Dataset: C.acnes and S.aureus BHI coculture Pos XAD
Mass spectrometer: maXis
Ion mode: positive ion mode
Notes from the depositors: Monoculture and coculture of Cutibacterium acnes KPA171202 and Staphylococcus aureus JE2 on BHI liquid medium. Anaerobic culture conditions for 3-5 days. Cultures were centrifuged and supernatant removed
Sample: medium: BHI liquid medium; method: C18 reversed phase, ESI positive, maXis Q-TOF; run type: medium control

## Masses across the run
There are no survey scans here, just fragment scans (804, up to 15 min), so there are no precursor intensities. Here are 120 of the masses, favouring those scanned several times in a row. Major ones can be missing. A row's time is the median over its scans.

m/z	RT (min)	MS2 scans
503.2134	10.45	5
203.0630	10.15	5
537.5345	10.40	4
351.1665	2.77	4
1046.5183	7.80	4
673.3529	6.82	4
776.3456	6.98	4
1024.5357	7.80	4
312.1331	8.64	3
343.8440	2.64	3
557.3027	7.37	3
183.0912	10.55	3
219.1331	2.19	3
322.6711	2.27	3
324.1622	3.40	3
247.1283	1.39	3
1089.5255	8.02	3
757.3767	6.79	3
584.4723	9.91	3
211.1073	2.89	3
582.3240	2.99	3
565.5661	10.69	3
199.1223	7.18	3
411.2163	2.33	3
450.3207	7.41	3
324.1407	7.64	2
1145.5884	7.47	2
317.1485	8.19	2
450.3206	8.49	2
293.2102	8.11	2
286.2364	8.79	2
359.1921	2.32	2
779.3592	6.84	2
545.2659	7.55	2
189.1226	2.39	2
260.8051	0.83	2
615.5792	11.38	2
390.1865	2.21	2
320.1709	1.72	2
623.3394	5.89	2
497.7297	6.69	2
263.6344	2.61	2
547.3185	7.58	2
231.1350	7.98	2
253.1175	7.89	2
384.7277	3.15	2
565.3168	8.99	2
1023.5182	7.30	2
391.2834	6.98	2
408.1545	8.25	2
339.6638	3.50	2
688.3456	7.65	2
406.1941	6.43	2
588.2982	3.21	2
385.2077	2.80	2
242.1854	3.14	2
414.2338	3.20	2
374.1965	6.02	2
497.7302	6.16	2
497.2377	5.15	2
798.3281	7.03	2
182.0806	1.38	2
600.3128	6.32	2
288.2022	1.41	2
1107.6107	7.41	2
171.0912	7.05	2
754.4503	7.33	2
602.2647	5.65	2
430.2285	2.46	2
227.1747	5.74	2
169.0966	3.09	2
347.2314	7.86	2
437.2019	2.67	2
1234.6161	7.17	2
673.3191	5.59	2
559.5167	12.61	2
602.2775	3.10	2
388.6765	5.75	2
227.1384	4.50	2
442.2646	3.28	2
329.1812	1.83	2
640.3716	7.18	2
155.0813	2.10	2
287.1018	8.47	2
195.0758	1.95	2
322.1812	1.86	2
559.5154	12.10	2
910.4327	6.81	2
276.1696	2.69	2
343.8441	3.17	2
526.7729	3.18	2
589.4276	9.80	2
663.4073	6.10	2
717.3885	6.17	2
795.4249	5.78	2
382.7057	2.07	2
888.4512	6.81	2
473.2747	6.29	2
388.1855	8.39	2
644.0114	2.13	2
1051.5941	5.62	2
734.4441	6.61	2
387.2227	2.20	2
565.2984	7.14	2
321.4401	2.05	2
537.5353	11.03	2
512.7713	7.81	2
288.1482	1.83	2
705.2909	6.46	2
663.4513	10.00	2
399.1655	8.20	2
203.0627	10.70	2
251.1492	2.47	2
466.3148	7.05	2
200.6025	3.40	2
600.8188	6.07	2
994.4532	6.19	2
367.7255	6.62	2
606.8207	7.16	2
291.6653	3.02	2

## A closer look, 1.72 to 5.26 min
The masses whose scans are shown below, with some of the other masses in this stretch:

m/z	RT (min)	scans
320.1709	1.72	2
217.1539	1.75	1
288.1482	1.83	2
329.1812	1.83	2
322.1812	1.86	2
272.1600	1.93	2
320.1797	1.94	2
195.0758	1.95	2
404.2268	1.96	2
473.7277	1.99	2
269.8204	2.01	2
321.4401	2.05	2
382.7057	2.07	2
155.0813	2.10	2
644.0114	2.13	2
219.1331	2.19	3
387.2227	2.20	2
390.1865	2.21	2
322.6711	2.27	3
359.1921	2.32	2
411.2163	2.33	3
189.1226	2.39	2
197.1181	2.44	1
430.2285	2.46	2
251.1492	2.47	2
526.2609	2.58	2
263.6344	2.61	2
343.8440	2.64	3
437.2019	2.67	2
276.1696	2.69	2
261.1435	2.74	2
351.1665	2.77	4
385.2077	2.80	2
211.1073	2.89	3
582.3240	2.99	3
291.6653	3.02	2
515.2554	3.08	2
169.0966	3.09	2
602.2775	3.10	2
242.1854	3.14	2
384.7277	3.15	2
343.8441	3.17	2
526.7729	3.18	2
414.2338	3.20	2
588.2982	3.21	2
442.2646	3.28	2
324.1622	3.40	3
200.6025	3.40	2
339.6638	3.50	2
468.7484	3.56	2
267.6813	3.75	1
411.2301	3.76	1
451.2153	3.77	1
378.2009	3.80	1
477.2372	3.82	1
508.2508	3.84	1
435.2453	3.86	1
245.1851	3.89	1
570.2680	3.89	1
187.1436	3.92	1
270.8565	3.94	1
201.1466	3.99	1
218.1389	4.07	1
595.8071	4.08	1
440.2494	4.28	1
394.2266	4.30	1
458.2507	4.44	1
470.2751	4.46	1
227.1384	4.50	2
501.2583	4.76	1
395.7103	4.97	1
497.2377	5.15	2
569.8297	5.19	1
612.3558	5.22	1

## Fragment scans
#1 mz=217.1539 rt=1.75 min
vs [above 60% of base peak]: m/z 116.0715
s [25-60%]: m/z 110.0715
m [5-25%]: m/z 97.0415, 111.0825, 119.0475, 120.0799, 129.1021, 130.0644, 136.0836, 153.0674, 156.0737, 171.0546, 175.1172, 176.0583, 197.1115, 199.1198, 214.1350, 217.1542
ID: Tentative composition C10H21N2O3+. This spectrum alone may not be enough to confirm it.

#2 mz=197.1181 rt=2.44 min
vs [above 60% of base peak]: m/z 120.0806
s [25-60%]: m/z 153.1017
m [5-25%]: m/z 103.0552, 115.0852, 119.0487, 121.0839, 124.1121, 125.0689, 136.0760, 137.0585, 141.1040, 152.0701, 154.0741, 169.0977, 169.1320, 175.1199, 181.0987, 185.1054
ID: By mass alone: 136.0760 C8H10NO+, 120.0806 C8H10N+.

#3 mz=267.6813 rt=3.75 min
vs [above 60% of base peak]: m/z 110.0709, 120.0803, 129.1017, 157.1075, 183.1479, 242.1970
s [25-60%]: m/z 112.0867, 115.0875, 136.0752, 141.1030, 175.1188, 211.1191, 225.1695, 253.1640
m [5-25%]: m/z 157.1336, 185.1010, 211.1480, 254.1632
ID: No confident match or formula.

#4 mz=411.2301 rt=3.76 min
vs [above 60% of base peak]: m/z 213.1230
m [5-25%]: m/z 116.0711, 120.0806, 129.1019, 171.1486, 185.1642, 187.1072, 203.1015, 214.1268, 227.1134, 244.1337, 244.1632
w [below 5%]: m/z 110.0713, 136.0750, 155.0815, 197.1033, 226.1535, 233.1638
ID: By mass alone: 120.0806 C8H10N+, 116.0711 C5H10NO2+.

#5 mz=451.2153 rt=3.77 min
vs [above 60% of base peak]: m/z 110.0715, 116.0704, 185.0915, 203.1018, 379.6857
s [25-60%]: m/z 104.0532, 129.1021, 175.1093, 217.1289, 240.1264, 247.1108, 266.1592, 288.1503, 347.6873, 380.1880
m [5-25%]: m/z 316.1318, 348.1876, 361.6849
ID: By mass alone: 129.1021 C6H13N2O+, 116.0704 C5H10NO2+.

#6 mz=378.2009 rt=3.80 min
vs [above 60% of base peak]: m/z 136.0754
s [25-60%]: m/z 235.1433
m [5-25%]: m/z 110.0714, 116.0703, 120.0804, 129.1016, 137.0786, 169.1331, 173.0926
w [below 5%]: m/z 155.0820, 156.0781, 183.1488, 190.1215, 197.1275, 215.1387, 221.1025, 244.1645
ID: [M+H]+ of C19H27N3O5; probably Tyr-Val-Pro, CC(C)C(NC(=O)C(N)Cc1ccc(O)cc1)C(=O)N1CCCC1C(=O)O or a near isomer. Estimated probability 0.75.
Fragment ions:
  235.1433 C13H19N2O2+
  183.1488 C10H19N2O+
  169.1331 C9H17N2O+
  155.0820 C7H11N2O2+
  136.0754 C8H10NO+
  129.1016 C6H13N2O+
  120.0804 C8H10N+
  116.0703 C5H10NO2+
  110.0714 C5H8N3+

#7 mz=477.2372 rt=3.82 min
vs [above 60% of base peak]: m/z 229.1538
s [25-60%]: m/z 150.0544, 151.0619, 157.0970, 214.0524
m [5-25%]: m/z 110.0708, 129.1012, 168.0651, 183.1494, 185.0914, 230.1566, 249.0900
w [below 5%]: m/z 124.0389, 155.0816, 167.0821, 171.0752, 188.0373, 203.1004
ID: Likely formula C20H36N4O7S ([M+H]+, ion C20H37N4O7S+). Estimated probability 0.90. Class: Polypeptides.
Fragment ions:
  229.1538 C11H21N2O3+
  214.0524 C9H12NO3S+
  185.0914 C8H13N2O3+
  183.1494 C10H19N2O+
  171.0752 C7H11N2O3+
  168.0651 C8H10NO3+
  157.0970 C7H13N2O2+
  150.0544 C8H8NO2+
  129.1012 C6H13N2O+
  124.0389 C6H6NO2+
  110.0708 C5H8N3+
Possible structures for C20H36N4O7S [M+H]+ (probability):
  CCC(C)C(NC(=O)C1CCCN1C(=O)C(CCS(C)=O)NC(=O)C(N)C(C)O)C(=O)O (in silico), p=8%
  CC(C)CC(NC(=O)C1CCCN1C(=O)C(CCS(C)=O)NC(=O)C(N)C(C)O)C(=O)O (in silico), p=3%
  none of these, p=89%

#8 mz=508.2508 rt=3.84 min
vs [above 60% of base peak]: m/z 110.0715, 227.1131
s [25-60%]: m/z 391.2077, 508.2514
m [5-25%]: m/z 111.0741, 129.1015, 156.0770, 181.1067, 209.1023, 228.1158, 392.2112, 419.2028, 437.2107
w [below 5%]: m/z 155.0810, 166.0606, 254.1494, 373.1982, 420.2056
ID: Likely formula C22H33N7O7 ([M+H]+, ion C22H34N7O7+). Estimated probability 0.75.
Fragment ions:
  508.2514 precursor
  437.2107 C19H29N6O6+ (loss of C3H5NO)
  419.2028 C19H27N6O5+ (loss of C3H7NO2)
  391.2077 C18H27N6O4+
  373.1982 C18H25N6O3+
  254.1494 C12H20N3O3+
  166.0606 C7H8N3O2+
  156.0770 C6H10N3O2+
  155.0810 C7H11N2O2+
  129.1015 C6H13N2O+
  110.0715 C5H8N3+

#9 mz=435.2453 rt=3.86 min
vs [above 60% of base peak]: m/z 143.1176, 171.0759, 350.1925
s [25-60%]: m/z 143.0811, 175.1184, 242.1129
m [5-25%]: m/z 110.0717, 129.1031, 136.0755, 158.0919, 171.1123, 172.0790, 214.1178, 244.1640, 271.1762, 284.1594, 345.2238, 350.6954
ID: By mass alone: 143.1176 C7H15N2O+, 136.0755 C8H10NO+.

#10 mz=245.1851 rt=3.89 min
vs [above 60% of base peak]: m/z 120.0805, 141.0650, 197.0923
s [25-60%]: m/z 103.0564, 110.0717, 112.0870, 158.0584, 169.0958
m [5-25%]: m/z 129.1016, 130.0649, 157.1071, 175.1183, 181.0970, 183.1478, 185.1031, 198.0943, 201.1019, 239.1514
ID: No annotation.

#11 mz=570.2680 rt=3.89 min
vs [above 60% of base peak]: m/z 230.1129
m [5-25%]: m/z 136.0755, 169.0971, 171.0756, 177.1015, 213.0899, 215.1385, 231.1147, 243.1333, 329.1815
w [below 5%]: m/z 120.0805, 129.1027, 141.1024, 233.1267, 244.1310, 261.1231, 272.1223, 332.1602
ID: By mass alone: 171.0756 C7H11N2O3+, 136.0755 C8H10NO+.

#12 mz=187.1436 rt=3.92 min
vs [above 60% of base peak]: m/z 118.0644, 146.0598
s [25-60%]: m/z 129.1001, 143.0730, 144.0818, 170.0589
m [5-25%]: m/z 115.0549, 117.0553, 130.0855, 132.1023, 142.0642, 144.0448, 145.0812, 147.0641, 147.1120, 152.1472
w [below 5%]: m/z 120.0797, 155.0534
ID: Tentative composition C9H19N2O2+. A better scan would help confirm this. Some main peaks are unassigned, so the spectrum may be mixed.

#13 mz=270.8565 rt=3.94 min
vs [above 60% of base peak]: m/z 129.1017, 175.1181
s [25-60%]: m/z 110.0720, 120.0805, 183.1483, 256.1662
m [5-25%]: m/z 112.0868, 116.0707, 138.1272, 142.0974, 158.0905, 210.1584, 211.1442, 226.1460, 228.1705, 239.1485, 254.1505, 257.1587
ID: Unassigned.

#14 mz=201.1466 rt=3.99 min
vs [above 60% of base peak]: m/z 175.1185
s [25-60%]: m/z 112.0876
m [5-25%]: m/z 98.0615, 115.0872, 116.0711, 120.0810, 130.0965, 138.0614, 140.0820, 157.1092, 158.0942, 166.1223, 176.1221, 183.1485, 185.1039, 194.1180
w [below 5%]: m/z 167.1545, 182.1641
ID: By mass alone: 130.0965 C5H12N3O+.

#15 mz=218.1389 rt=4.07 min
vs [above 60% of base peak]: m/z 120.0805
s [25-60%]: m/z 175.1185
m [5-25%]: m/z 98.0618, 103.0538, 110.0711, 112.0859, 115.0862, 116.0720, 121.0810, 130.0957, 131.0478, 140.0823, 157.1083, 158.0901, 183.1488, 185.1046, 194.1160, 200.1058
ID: By mass alone: 112.0859 C5H10N3+.

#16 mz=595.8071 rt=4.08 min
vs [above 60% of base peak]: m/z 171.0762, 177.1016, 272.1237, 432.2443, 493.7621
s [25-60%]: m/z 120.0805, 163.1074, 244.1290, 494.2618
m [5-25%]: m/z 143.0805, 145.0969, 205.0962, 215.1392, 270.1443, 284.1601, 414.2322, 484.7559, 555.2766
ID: By mass alone: 143.0805 C6H11N2O2+, 120.0805 C8H10N+.

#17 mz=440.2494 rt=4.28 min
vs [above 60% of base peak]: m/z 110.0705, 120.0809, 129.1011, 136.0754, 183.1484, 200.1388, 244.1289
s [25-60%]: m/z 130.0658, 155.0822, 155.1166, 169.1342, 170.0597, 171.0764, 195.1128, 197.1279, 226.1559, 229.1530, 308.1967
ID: Tentative composition C20H34N5O6+. Estimated probability 0.51.
Fragment ions:
  308.1967 C16H26N3O3+
  244.1289 C10H18N3O4+
  229.1530 C11H21N2O3+
  200.1388 C9H18N3O2+
  197.1279 C10H17N2O2+
  195.1128 C10H15N2O2+
  183.1484 C10H19N2O+
  171.0764 C7H11N2O3+
  170.0597 C11H8NO+
  155.1166 C8H15N2O+
  136.0754 C8H10NO+
  129.1011 C6H13N2O+
  120.0809 C8H10N+
  110.0705 C5H8N3+

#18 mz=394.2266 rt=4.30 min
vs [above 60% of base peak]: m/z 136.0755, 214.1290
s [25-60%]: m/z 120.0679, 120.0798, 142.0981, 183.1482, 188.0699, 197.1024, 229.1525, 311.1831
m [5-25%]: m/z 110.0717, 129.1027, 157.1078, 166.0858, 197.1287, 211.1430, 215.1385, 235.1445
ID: By mass alone: 136.0755 C8H10NO+, 129.1027 C6H13N2O+, 120.0798 C8H10N+.

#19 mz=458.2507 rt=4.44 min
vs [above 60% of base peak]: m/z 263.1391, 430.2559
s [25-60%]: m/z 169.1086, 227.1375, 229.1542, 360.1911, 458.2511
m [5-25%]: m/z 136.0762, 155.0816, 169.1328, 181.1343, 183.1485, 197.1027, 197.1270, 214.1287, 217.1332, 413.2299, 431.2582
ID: Tentative composition C22H32N7O4+. A better scan would help confirm this. Estimated probability 0.68.
Fragment ions:
  458.2511 precursor
  430.2559 C21H32N7O3+ (loss of CO)
  413.2299 C21H29N6O3+ (loss of CH3NO)
  263.1391 C14H19N2O3+
  229.1542 C11H21N2O3+
  227.1375 C11H19N2O3+
  217.1332 C13H17N2O+
  214.1287 C8H16N5O2+
  197.1270 C10H17N2O2+
  197.1027 C8H13N4O2+
  183.1485 C10H19N2O+
  169.1328 C9H17N2O+
  169.1086 C7H13N4O+
  155.0816 C7H11N2O2+
  136.0762 C8H10NO+

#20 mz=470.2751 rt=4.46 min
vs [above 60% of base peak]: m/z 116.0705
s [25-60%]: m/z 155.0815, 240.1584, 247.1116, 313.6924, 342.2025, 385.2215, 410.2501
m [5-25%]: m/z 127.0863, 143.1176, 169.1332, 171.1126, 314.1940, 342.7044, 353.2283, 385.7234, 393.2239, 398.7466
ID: By mass alone: 116.0705 C5H10NO2+.

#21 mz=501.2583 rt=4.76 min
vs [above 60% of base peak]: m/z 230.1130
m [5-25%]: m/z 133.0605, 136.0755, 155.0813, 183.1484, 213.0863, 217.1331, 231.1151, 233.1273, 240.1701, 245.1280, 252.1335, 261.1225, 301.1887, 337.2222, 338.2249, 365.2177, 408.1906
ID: By mass alone: 136.0755 C8H10NO+. Ranked ion formulas (unconfirmed): C27H37N2O7+, score 0.17.

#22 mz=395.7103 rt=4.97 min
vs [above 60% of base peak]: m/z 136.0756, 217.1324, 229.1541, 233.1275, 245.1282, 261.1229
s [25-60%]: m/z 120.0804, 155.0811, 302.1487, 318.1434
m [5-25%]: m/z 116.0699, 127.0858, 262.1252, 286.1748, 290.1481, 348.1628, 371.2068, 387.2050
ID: By mass alone: 136.0756 C8H10NO+, 120.0804 C8H10N+, 116.0699 C5H10NO2+.

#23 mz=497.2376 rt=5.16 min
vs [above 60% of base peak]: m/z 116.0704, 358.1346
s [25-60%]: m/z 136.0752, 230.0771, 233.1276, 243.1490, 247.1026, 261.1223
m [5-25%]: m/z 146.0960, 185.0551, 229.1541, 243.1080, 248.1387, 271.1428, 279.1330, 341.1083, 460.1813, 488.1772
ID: By mass alone: 146.0960 C10H12N+, 116.0704 C5H10NO2+.

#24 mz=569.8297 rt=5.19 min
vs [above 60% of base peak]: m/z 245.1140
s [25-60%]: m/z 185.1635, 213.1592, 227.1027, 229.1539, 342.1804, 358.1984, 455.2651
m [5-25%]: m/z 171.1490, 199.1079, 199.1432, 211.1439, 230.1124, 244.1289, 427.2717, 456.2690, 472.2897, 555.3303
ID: By mass alone: 171.1490 C9H19N2O+.

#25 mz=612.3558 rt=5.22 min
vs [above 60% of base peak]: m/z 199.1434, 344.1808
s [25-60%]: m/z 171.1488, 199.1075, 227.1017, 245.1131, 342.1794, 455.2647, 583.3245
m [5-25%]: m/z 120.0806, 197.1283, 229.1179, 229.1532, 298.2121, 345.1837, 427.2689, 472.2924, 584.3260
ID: By mass alone: 120.0806 C8H10N+.

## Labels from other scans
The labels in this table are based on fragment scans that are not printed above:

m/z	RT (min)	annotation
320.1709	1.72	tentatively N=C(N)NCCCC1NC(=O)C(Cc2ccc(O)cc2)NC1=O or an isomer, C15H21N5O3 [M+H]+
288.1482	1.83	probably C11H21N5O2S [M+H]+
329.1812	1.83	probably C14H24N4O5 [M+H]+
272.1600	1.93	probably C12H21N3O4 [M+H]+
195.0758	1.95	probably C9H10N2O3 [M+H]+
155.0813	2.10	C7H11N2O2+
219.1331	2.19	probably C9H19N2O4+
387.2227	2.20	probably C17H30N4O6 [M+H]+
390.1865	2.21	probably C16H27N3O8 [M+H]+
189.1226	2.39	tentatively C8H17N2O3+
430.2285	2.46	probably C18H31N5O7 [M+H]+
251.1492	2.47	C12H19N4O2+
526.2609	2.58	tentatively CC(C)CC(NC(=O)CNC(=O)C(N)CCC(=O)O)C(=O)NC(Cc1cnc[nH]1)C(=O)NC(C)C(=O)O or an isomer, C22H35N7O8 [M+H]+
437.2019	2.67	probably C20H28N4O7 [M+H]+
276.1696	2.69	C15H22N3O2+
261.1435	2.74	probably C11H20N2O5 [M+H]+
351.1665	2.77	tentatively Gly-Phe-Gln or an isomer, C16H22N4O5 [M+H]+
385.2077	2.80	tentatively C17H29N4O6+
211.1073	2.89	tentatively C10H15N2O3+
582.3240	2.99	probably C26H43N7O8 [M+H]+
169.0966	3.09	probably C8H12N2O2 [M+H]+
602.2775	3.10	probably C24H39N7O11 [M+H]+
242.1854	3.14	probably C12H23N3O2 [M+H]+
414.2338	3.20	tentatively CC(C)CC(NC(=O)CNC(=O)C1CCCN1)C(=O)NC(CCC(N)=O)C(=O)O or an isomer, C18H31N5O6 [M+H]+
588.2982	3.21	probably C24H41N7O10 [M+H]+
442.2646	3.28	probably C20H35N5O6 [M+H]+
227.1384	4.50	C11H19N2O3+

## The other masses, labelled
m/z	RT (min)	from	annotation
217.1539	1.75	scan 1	tentatively C10H21N2O3+
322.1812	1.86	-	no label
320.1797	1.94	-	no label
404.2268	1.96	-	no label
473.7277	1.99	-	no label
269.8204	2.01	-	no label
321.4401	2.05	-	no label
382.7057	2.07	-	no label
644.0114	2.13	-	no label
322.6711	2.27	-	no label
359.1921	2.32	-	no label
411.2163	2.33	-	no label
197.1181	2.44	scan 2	no label
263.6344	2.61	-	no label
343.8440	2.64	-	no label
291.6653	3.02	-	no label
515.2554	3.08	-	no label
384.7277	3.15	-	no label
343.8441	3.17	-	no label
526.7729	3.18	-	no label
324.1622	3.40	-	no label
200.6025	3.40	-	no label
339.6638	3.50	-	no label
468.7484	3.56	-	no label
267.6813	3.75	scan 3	no label
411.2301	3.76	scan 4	no label
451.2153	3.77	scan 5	no label
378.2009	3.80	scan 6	likely Tyr-Val-Pro or an isomer, C19H27N3O5 [M+H]+
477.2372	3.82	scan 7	probably C20H36N4O7S [M+H]+
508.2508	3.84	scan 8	probably C22H33N7O7 [M+H]+
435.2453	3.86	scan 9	no label
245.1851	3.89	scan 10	no label
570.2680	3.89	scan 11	no label
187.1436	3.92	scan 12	tentatively C9H19N2O2+ (the spectrum may be mixed)
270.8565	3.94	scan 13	no label
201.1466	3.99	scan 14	no label
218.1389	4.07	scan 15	no label
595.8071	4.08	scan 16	no label
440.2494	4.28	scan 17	tentatively C20H34N5O6+
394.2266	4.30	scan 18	no label
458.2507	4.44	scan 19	tentatively C22H32N7O4+
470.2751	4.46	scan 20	no label
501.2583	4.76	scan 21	no label
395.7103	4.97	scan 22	no label
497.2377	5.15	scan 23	no label
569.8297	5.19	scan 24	no label
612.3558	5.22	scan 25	no label